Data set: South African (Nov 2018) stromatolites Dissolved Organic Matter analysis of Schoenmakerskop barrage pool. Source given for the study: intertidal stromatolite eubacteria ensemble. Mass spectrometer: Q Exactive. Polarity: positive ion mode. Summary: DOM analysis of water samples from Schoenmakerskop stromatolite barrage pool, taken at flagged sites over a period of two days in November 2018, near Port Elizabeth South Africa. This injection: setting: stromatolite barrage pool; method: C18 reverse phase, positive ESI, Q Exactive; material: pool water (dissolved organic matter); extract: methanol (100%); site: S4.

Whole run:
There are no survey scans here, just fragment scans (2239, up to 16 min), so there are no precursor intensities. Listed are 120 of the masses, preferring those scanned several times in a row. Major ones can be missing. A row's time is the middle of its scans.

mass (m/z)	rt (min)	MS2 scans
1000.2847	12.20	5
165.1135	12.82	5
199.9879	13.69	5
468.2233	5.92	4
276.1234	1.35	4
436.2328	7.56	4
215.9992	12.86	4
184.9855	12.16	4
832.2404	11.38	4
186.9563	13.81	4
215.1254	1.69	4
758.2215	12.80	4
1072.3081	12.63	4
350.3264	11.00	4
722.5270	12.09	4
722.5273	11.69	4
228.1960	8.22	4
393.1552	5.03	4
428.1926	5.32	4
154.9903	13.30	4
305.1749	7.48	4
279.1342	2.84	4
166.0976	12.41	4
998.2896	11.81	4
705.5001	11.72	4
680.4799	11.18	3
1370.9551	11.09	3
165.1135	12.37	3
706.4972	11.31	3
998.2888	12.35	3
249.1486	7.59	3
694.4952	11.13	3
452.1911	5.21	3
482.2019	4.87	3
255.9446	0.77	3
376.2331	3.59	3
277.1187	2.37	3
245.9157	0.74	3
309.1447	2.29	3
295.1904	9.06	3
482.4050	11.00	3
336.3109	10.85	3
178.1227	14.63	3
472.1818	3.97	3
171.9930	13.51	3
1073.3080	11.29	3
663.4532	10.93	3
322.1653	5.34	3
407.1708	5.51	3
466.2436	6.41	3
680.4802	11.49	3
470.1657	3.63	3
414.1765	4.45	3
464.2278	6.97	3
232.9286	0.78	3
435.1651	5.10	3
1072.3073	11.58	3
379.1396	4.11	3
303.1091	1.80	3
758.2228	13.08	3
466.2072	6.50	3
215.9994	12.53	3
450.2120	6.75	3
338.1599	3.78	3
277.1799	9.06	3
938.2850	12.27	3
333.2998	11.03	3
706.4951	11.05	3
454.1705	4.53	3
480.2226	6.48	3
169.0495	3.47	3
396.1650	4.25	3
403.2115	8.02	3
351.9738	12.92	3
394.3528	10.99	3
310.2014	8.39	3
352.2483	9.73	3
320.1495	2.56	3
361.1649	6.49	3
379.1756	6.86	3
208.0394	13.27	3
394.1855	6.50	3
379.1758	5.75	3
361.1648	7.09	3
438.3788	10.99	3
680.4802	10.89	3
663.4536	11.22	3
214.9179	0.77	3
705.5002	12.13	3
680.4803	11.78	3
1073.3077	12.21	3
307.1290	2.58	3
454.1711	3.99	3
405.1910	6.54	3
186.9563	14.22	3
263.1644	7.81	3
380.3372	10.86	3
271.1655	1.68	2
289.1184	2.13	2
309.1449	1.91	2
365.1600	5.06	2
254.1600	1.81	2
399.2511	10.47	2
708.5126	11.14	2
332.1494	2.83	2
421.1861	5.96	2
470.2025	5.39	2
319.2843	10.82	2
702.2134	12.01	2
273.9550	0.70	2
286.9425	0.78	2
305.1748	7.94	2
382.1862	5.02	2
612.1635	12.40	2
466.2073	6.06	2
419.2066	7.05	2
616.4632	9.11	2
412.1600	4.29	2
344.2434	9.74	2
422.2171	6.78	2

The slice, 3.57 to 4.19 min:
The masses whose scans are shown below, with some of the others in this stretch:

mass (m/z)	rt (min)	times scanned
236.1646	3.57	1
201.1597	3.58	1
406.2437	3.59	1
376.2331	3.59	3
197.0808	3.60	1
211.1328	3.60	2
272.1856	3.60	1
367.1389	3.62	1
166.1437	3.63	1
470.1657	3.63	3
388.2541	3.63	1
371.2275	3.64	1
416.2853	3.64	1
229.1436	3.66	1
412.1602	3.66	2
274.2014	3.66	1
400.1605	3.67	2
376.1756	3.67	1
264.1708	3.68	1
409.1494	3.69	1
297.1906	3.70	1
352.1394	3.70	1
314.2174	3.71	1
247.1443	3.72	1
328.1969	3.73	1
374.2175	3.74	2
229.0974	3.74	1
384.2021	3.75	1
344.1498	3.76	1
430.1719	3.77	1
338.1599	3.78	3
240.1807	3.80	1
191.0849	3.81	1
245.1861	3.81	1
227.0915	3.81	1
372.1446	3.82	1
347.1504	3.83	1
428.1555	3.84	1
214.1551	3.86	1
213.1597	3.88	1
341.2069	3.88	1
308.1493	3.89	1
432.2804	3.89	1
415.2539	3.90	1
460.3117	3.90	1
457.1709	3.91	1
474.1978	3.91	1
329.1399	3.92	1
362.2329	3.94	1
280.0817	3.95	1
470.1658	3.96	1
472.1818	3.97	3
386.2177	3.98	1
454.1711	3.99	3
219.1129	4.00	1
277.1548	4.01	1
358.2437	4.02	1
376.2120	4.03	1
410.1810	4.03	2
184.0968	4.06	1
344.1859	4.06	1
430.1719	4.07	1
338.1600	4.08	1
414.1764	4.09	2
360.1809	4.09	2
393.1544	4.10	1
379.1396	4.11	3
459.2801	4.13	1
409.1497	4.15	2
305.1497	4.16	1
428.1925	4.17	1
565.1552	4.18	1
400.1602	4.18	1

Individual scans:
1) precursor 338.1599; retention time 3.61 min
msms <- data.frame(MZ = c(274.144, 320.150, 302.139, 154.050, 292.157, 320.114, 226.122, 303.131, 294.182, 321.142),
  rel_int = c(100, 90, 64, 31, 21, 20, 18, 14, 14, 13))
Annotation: Precursor loses 2 H2O to 302.139, CH2O2 + H2O to 274.144. Fragments with one fitting formula: 154.050 C7H8NO3+. Formula: undetermined. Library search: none.

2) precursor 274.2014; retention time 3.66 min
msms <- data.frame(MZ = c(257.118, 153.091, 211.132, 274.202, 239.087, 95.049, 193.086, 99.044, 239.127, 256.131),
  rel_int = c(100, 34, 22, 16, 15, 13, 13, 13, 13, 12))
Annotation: Tentative composition C14H28NO4+. A better scan would help confirm this.

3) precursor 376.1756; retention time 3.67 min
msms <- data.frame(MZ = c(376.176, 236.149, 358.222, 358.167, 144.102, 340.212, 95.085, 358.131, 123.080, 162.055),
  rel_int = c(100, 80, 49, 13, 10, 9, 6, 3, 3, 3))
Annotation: Tentative composition C20H26NO6+.

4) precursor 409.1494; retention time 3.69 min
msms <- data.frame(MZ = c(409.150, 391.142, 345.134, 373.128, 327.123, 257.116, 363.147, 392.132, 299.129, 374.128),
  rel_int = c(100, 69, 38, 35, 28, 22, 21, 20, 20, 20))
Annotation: Ion formula C20H25O9+; adduct and structure open. Confidence 0.98.
Peaks: 409.150: C20H25O9+ (precursor); 373.128: C20H21O7+ (loss of 2 H2O); 345.134: C19H21O6+ (loss of CH2O2 + H2O); 327.123: C19H19O5+; 299.129: C18H19O4+

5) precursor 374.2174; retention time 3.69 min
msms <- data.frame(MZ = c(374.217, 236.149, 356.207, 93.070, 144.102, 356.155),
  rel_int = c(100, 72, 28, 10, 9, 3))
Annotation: Tentatively the lipid LDGTS 8:2;O (C18H31NO7, [M+H]+). Confidence 0.54.
Peaks: 374.217: C18H32NO7+ (precursor); 356.207: C18H30NO6+ (loss of H2O); 236.149: C10H22NO5+; 144.102: C7H14NO2+; 93.070: C7H9+

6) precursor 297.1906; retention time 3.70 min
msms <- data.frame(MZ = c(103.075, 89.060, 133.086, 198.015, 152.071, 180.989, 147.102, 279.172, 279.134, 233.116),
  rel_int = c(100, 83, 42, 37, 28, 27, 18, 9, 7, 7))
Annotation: Fragments with one fitting formula: 152.071 C8H10NO2+, 147.102 C7H15O3+, 133.086 C6H13O3+, 103.075 C5H11O2+, 89.060 C4H9O2+. Commonly read as 133.086 (polyethylene glycol unit), 89.060 (polyethylene glycol unit), though other structures fit. Candidate ion formulas, none certain: C13H29O7+, score 0.30. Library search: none.

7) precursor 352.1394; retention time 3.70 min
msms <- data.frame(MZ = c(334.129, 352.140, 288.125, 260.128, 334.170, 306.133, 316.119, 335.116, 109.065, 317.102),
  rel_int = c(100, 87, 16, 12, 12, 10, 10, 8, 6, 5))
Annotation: Ion formula C17H22NO7+; adduct and structure open. Confidence 0.93.
Peaks: 352.140: C17H22NO7+ (precursor); 334.129: C17H20NO6+ (loss of H2O); 317.102: C17H17O6+ (loss of H2O + NH3); 306.133: C16H20NO5+ (loss of CH2O2); 260.128: C15H18NO3+ (loss of C2H4O4); 109.065: C7H9O+

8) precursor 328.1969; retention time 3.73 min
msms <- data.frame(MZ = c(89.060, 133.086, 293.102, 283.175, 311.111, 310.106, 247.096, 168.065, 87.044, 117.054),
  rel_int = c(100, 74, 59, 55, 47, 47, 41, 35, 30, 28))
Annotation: Ion formula C13H30NO8+; adduct and structure open. A better scan would help confirm this.

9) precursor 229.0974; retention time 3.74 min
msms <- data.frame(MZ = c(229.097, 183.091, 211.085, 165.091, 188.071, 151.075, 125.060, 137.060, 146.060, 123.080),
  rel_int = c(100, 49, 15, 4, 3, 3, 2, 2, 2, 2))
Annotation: Ion C13H13N2O2+, likely [M+H]+ of C13H12N2O2; structure open. Confidence 0.88.
Peaks: 229.097: C13H13N2O2+ (precursor); 188.071: C11H10NO2+ (loss of C2H3N); 183.091: C12H11N2+ (loss of CH2O2); 151.075: C9H11O2+ (loss of C4H2N2)

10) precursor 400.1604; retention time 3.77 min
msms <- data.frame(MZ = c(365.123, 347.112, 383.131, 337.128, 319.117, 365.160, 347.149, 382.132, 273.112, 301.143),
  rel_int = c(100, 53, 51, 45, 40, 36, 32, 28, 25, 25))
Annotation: Ion C18H26NO9+, likely [M+NH4]+ of C18H22O9; structure open. Confidence 0.96.
Peaks: 365.123: C18H21O8+ (loss of H2O + NH3); 347.112: C18H19O7+ (loss of 2 H2O + NH3); 337.128: C17H21O7+ (loss of CH5NO2); 319.117: C17H19O6+; 273.112: C16H17O4+

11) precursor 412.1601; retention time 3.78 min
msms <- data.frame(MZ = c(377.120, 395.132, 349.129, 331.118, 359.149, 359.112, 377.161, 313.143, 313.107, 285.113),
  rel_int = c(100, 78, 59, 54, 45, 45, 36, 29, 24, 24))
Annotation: Ion C19H26NO9+, likely [M+NH4]+ of C19H22O9; structure open. Confidence 0.89.
Peaks: 359.112: C19H19O7+ (loss of 2 H2O + NH3); 349.129: C18H21O7+ (loss of CH5NO2); 331.118: C18H19O6+; 313.107: C18H17O5+; 285.113: C17H17O4+

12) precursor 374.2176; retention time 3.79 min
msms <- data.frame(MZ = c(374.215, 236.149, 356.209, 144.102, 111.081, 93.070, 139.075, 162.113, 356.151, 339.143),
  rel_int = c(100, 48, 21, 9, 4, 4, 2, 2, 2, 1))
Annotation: Tentatively the lipid LDGTS 8:2;O (C18H31NO7, [M+H]+). Confidence 0.53.
Peaks: 374.215: C18H32NO7+ (precursor); 236.149: C10H22NO5+; 144.102: C7H14NO2+; 139.075: C8H11O2+; 111.081: C7H11O+; 93.070: C7H9+

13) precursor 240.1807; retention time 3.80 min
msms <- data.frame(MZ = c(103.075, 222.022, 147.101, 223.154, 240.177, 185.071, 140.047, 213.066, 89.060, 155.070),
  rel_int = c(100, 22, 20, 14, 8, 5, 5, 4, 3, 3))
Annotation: Likely Tetraglyme, COCCOCCOCCOCCOC (C10H22O5, [M+NH4]+). Confidence 0.79.
Peaks: 223.154: C10H23O5+ (loss of NH3); 147.101: C7H15O3+; 103.075: C5H11O2+
Possible structures for C10H22O5 [M+NH4]+ (probability): 0.79 Tetraglyme, COCCOCCOCCOCCOC; 0.21 something else

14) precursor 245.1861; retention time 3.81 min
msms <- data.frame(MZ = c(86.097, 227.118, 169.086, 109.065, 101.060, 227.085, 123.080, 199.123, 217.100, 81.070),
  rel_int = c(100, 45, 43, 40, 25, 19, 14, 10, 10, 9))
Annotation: Ion C12H25N2O3+, likely [M+H]+ of C12H24N2O3; structure open. Confidence 0.88. Likely class: Carboxylic acids and derivatives. A better scan would help confirm this.
Peaks: 123.080: C8H11O+; 109.065: C7H9O+; 101.060: C5H9O2+; 86.097: C5H12N+; 81.070: C6H9+
Possible structures for C12H24N2O3 [M+H]+ (probability): 0.07 H-Leu-Ile-OH, CCC(C)C(NC(=O)C(N)CC(C)C)C(=O)O; 0.04 Leucylleucine, CC(C)CC(N)C(=O)NC(CC(C)C)C(=O)O; 0.89 something else

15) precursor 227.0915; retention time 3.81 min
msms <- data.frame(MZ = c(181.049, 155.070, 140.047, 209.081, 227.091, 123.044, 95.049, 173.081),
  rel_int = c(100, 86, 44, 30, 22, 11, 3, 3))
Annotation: Tentatively COc1cc(C(=O)CCO)cc(OC)c1O or a related isomer (C11H14O5, [M+H]+). Confidence 0.50. Likely class: Organooxygen compounds.
Peaks: 227.091: C11H15O5+ (precursor); 209.081: C11H13O4+ (loss of H2O); 181.049: C9H9O4+ (loss of C2H6O); 155.070: C8H11O3+ (loss of C3H4O2); 140.047: C7H8O3+•; 123.044: C7H7O2+
Possible structures for C11H14O5 [M+H]+ (probability): 0.40 COc1cc(C(=O)CCO)cc(OC)c1O; 0.60 something else

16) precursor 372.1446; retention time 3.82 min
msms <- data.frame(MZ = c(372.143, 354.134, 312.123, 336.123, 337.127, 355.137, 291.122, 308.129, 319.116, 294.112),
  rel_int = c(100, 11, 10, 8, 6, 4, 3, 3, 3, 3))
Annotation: Ion C20H22NO6+, likely [M+H]+ of C20H21NO6; structure open. Confidence 0.82.
Peaks: 372.143: C20H22NO6+ (precursor); 354.134: C20H20NO5+ (loss of H2O); 336.123: C20H18NO4+ (loss of 2 H2O); 312.123: C18H18NO4+ (loss of C2H4O2); 294.112: C18H16NO3+ (loss of C2H6O3)

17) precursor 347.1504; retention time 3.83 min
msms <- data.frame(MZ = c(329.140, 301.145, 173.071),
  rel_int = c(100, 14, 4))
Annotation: Precursor loses H2O to 329.140, CH2O2 to 301.145. Candidate ion formulas, none certain: C20H19N4O2+, score 0.88. If right, neutral C20H18N4O2, [M+H]+. Under C20H19N4O2+: assigned product ions: 329.140 C20H17N4O+, 301.145 C19H17N4+. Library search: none.

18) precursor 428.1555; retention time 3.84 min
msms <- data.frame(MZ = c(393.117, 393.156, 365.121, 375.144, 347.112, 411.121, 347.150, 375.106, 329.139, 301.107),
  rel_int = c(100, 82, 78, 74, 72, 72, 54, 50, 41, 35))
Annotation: Tentative composition C19H26NO10+. Confidence 0.82.
Peaks: 393.117: C19H21O9+ (loss of H2O + NH3); 375.106: C19H19O8+ (loss of 2 H2O + NH3); 347.112: C18H19O7+; 301.107: C17H17O5+

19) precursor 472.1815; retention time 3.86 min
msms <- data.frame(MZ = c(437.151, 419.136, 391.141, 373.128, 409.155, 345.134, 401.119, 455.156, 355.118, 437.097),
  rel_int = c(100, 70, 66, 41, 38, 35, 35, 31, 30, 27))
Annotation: Ion C21H30NO11+, likely [M+NH4]+ of C21H26O11; structure open. Confidence 0.92.
Peaks: 455.156: C21H27O11+ (loss of NH3); 373.128: C20H21O7+; 355.118: C20H19O6+; 345.134: C19H21O6+

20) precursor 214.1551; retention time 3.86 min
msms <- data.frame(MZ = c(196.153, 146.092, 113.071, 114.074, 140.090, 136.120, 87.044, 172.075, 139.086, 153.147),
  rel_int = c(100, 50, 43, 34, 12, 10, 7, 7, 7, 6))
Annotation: Precursor loses C5H8 to 146.092. Fragments with one fitting formula: 146.092 C5H12N3O2+, 139.086 C7H11N2O+, 113.071 C5H9N2O+, 87.044 C4H7O2+. Formula: undetermined. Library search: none.

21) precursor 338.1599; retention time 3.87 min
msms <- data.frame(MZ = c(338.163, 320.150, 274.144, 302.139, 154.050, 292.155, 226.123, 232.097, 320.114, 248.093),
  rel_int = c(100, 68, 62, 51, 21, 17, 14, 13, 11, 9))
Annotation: Precursor loses 2 H2O to 302.139, CH2O2 to 292.155, CH2O2 + H2O to 274.144. Fragments with one fitting formula: 154.050 C7H8NO3+. Formula: undetermined. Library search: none.

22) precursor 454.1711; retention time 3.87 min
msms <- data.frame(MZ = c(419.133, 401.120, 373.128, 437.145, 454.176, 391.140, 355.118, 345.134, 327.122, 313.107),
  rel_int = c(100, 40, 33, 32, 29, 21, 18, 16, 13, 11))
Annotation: Ion C21H28NO10+, likely [M+NH4]+ of C21H24O10; structure open. A better scan would help confirm this. Confidence 0.91.
Peaks: 437.145: C21H25O10+ (loss of NH3); 419.133: C21H23O9+ (loss of H2O + NH3); 391.140: C20H23O8+ (loss of CH5NO2); 373.128: C20H21O7+; 355.118: C20H19O6+; 345.134: C19H21O6+; 327.122: C19H19O5+; 313.107: C18H17O5+

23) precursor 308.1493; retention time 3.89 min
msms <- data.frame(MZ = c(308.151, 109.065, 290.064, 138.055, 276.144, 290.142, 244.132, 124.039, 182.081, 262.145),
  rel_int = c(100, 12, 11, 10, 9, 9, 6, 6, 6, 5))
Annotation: Ion C16H22NO5+, likely [M+H]+ of C16H21NO5; structure open. Confidence 0.73.
Peaks: 308.151: C16H22NO5+ (precursor); 244.132: C15H18NO2+ (loss of CH2O2 + H2O); 182.081: C9H12NO3+; 138.055: C7H8NO2+; 124.039: C6H6NO2+; 109.065: C7H9O+

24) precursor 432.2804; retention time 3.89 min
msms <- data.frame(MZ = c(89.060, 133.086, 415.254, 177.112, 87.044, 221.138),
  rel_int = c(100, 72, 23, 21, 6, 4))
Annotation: Likely Nonaethylene glycol, OCCOCCOCCOCCOCCOCCOCCOCCOCCO (C18H38O10, [M+NH4]+). Confidence 0.88. Likely class: Organooxygen compounds.
Peaks: 415.254: C18H39O10+ (loss of NH3); 177.112: C8H17O4+; 133.086: C6H13O3+; 89.060: C4H9O2+; 87.044: C4H7O2+
Possible structures for C18H38O10 [M+NH4]+ (probability): 0.88 Nonaethylene glycol, OCCOCCOCCOCCOCCOCCOCCOCCOCCO; 0.12 something else

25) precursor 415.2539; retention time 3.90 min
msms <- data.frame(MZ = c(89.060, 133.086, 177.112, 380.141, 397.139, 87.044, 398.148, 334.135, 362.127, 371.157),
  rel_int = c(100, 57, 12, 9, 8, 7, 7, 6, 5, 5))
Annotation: Appears at about the same time as scan 24, and the two masses fit one molecule, C18H38O10, as [M+NH4]+ there and [M+H]+ here. Likely Nonaethylene glycol, OCCOCCOCCOCCOCCOCCOCCOCCOCCO (C18H38O10, [M+H]+). Confidence 0.86. Likely class: Organooxygen compounds.
Peaks: 177.112: C8H17O4+; 133.086: C6H13O3+; 89.060: C4H9O2+; 87.044: C4H7O2+
Possible structures for C18H38O10 [M+H]+ (probability): 0.86 Nonaethylene glycol, OCCOCCOCCOCCOCCOCCOCCOCCOCCO; 0.14 something else

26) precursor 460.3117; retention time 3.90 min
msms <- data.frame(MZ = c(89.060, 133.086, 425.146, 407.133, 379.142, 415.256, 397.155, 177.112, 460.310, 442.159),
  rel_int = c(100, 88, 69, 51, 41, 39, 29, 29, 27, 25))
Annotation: Tentative composition C20H46NO10+. A better scan would help confirm this.

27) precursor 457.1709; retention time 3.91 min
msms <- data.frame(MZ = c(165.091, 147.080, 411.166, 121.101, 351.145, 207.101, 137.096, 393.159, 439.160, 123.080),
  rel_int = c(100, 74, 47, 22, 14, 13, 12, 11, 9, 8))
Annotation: Ion C21H29O11+, likely [M+H]+ of C21H28O11; structure open. Confidence 0.81.
Peaks: 439.160: C21H27O10+ (loss of H2O); 411.166: C20H27O9+ (loss of CH2O2); 207.101: C12H15O3+; 165.091: C10H13O2+; 147.080: C10H11O+; 137.096: C9H13O+; 123.080: C8H11O+; 121.101: C9H13+

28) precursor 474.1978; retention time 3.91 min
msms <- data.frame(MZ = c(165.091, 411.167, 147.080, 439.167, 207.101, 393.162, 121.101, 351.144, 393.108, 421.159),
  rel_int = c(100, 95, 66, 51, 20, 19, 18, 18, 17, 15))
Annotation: Elutes with scan 27, and together they fit one molecule, C21H28O11, as [M+H]+ there and [M+NH4]+ here. The ion is then C21H32NO11+.
Peaks: 421.159: C17H27NO11+•; 393.162: C16H27NO10+•; 351.144: C18H23O7+; 207.101: C12H15O3+; 165.091: C10H13O2+; 147.080: C10H11O+; 121.101: C9H13+

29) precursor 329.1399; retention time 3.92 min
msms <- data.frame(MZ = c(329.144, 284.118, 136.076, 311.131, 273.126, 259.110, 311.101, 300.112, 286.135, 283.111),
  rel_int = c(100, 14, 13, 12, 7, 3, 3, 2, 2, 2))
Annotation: Precursor loses HNCO to 286.135, CH3NO to 284.118. Fragments with one fitting formula: 136.076 C8H10NO+. Commonly read as 136.076 (tyrosine immonium), though other structures fit. Formula: undetermined. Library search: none.

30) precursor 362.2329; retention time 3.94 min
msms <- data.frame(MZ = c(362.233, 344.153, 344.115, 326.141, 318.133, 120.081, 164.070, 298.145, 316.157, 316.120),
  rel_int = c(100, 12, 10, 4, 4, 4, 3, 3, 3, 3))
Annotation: Tentative composition C21H32NO4+.

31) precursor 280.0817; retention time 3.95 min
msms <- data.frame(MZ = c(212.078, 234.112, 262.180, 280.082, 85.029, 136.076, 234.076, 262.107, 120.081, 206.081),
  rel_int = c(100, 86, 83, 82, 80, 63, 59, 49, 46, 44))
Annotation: Ion formula C13H14NO6+; adduct and structure open. Confidence 1.00.
Peaks: 280.082: C13H14NO6+ (precursor); 234.076: C12H12NO4+ (loss of CH2O2); 206.081: C11H12NO3+ (loss of C2H2O3); 136.076: C8H10NO+; 120.081: C8H10N+; 85.029: C4H5O2+

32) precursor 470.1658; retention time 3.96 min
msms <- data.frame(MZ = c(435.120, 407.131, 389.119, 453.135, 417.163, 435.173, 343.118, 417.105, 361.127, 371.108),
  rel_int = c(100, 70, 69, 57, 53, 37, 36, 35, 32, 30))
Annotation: Formula: undetermined. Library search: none.

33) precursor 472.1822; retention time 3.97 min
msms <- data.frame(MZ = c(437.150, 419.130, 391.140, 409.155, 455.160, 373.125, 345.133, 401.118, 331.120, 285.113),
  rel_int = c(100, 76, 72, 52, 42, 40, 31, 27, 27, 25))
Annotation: Ion formula C21H30NO11+; adduct and structure open. A better scan would help confirm this.

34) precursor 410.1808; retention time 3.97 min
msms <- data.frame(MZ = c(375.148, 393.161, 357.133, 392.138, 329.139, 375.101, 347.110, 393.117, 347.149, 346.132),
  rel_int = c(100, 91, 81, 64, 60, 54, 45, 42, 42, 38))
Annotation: Ion formula C20H28NO8+; adduct and structure open. This ion alone may not settle the call.

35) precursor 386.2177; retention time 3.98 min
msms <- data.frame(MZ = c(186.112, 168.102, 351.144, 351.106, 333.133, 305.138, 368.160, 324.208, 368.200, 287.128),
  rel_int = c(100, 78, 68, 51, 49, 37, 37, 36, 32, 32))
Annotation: Tentative composition C19H32NO7+.

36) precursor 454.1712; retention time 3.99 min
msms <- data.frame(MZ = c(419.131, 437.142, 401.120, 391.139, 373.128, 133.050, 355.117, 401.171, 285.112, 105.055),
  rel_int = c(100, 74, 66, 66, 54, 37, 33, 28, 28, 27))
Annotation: Ion C21H28NO10+, likely [M+NH4]+ of C21H24O10; structure open. Confidence 0.94.
Peaks: 391.139: C20H23O8+ (loss of CH5NO2); 373.128: C20H21O7+; 355.117: C20H19O6+; 285.112: C17H17O4+; 133.050: C5H9O4+; 105.055: C4H9O3+

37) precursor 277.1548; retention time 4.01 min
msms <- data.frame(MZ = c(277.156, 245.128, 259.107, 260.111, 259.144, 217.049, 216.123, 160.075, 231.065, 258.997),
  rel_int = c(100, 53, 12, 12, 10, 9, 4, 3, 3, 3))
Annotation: Tentative composition C15H21N2O3+. Confidence 0.74.
Peaks: 277.156: C15H21N2O3+ (precursor); 259.144: C15H19N2O2+ (loss of H2O); 245.128: C14H17N2O2+ (loss of CH4O); 160.075: C10H10NO+
Possible structures for C15H20N2O3 [M+H]+ (probability): 0.16 COC12ONC(c3ccccc3O)C1N1CCC2CC1; 0.84 something else

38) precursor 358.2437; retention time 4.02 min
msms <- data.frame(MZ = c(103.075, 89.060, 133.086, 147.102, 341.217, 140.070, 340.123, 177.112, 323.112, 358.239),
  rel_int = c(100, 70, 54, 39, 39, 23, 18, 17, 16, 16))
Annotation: Ion formula C15H36NO8+; adduct and structure open. Confidence 1.00.
Peaks: 341.217: C15H33O8+ (loss of NH3); 177.112: C8H17O4+; 147.102: C7H15O3+; 133.086: C6H13O3+; 103.075: C5H11O2+; 89.060: C4H9O2+

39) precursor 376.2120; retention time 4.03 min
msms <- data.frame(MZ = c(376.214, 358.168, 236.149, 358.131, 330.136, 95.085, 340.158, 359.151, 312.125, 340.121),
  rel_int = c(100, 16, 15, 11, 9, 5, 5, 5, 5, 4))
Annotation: Fragments with one fitting formula: 95.085 C7H11+. Formula: undetermined. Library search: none.

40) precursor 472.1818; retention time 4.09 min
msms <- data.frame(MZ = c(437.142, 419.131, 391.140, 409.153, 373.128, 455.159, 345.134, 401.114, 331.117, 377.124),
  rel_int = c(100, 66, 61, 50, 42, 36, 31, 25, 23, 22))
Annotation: Formula: undetermined. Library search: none.

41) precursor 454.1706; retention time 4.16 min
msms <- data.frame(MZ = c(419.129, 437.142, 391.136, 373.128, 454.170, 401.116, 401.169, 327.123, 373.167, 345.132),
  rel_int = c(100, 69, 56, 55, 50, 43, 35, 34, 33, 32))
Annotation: Ion C21H28NO10+, likely [M+NH4]+ of C21H24O10; structure open. A better scan would help confirm this. Confidence 0.92.
Peaks: 454.170: C21H28NO10+ (precursor); 373.128: C20H21O7+; 345.132: C19H21O6+; 327.123: C19H19O5+

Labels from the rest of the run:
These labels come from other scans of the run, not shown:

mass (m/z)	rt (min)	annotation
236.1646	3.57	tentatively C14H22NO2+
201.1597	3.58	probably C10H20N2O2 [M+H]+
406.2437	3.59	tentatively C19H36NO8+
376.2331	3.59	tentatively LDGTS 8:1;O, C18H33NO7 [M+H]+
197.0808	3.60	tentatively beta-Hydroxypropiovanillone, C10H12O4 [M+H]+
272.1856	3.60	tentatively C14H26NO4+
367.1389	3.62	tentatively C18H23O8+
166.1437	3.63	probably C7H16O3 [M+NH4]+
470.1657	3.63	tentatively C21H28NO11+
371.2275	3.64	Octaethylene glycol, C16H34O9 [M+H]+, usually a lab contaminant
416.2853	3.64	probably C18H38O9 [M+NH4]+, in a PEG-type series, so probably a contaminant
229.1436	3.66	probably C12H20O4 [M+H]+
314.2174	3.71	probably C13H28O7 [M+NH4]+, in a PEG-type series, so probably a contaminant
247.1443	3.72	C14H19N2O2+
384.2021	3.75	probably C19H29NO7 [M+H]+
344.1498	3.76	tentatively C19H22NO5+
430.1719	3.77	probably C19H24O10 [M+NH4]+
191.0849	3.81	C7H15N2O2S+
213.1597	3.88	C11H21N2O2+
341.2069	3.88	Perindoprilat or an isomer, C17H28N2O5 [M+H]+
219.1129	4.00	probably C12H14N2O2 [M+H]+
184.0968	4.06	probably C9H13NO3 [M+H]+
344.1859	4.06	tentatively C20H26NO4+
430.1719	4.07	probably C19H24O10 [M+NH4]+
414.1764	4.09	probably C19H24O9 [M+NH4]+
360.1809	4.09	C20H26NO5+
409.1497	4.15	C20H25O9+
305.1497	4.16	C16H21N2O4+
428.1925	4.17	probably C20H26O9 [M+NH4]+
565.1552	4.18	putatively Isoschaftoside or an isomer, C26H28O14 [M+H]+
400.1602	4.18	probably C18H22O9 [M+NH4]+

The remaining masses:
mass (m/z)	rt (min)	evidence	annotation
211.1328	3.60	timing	probably [M+H-H2O]+ of the molecule that gives 229.1436 (C12H20O4)
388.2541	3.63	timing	probably [M+NH4]+ of the molecule that gives 371.2275 (Octaethylene glycol), usually a lab contaminant
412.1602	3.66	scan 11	probably C19H22O9 [M+NH4]+
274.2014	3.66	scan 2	tentatively C14H28NO4+
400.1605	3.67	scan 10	probably C18H22O9 [M+NH4]+
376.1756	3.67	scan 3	tentatively C20H26NO6+
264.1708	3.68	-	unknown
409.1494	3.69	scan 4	C20H25O9+
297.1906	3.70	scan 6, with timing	probably [M+H]+ of the molecule that gives 314.2174 (C13H28O7), in a PEG-type series, so probably a contaminant
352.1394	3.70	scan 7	C17H22NO7+
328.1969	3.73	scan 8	probably C13H30NO8+
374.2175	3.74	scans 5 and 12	tentatively LDGTS 8:2;O, C18H31NO7 [M+H]+
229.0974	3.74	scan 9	probably C13H12N2O2 [M+H]+
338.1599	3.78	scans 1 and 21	unknown
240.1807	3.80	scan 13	likely Tetraglyme, C10H22O5 [M+NH4]+, usually a lab contaminant
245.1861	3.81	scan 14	probably C12H24N2O3 [M+H]+
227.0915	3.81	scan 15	tentatively COc1cc(C(=O)CCO)cc(OC)c1O or an isomer, C11H14O5 [M+H]+
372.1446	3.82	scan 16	probably C20H21NO6 [M+H]+
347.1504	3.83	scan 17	unknown
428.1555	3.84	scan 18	tentatively C19H26NO10+
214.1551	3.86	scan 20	unknown
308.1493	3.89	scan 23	probably C16H21NO5 [M+H]+
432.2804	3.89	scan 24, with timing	probably [M+NH4]+ of the molecule that gives 415.2539 (likely Nonaethylene glycol), usually a lab contaminant
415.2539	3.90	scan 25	likely Nonaethylene glycol, C18H38O10 [M+H]+, usually a lab contaminant
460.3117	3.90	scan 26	tentatively C20H46NO10+, in a PEG-type series, so probably a contaminant
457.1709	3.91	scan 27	probably C21H28O11 [M+H]+
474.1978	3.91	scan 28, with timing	probably [M+NH4]+ of the molecule that gives 457.1709 (C21H28O11)
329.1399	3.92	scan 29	unknown
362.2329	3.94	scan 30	tentatively C21H32NO4+
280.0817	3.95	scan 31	C13H14NO6+
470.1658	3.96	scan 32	unknown
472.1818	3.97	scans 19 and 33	probably C21H26O11 [M+NH4]+
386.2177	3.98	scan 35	tentatively C19H32NO7+
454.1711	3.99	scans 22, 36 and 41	probably C21H24O10 [M+NH4]+
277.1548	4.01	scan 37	tentatively C15H21N2O3+
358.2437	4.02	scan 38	C15H36NO8+, in a PEG-type series, so probably a contaminant
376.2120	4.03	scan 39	unknown
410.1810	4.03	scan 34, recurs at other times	probably C20H28NO8+ (perhaps background, or a peak's tail)
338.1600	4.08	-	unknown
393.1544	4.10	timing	probably [M+H-H2O]+ of the molecule that gives 428.1925 (C20H26O9)
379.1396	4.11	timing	probably [M+H-H2O]+ of the molecule that gives 414.1764 (C19H24O9)
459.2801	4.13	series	probably a PEG-type polymer or detergent, in a series 44.026 Da apart in neutral mass

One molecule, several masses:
- At 3.64 min, 2 masses probably come from one molecule, Octaethylene glycol (C16H34O9), usually a lab contaminant: 371.2275 [M+H]+ and 388.2541 [M+NH4]+.
- At 3.66 min, 2 masses probably come from one molecule, C12H20O4: 229.1436 [M+H]+ and 211.1328 [M+H-H2O]+.
- At 3.71 min, 2 masses probably come from one molecule, C13H28O7, in a PEG-type series, so probably a contaminant: 314.2174 [M+NH4]+ and 297.1906 [M+H]+.
- At 3.90 min, 2 masses probably come from one molecule, likely Nonaethylene glycol (C18H38O10), usually a lab contaminant: 415.2539 [M+H]+ and 432.2804 [M+NH4]+.
- At 3.91 min, 2 masses probably come from one molecule, C21H28O11: 457.1709 [M+H]+ and 474.1978 [M+NH4]+.
- At 4.09 min, 2 masses probably come from one molecule, C19H24O9: 414.1764 [M+NH4]+ and 379.1396 [M+H-H2O]+.
- At 4.17 min, 2 masses probably come from one molecule, C20H26O9: 428.1925 [M+NH4]+ and 393.1544 [M+H-H2O]+.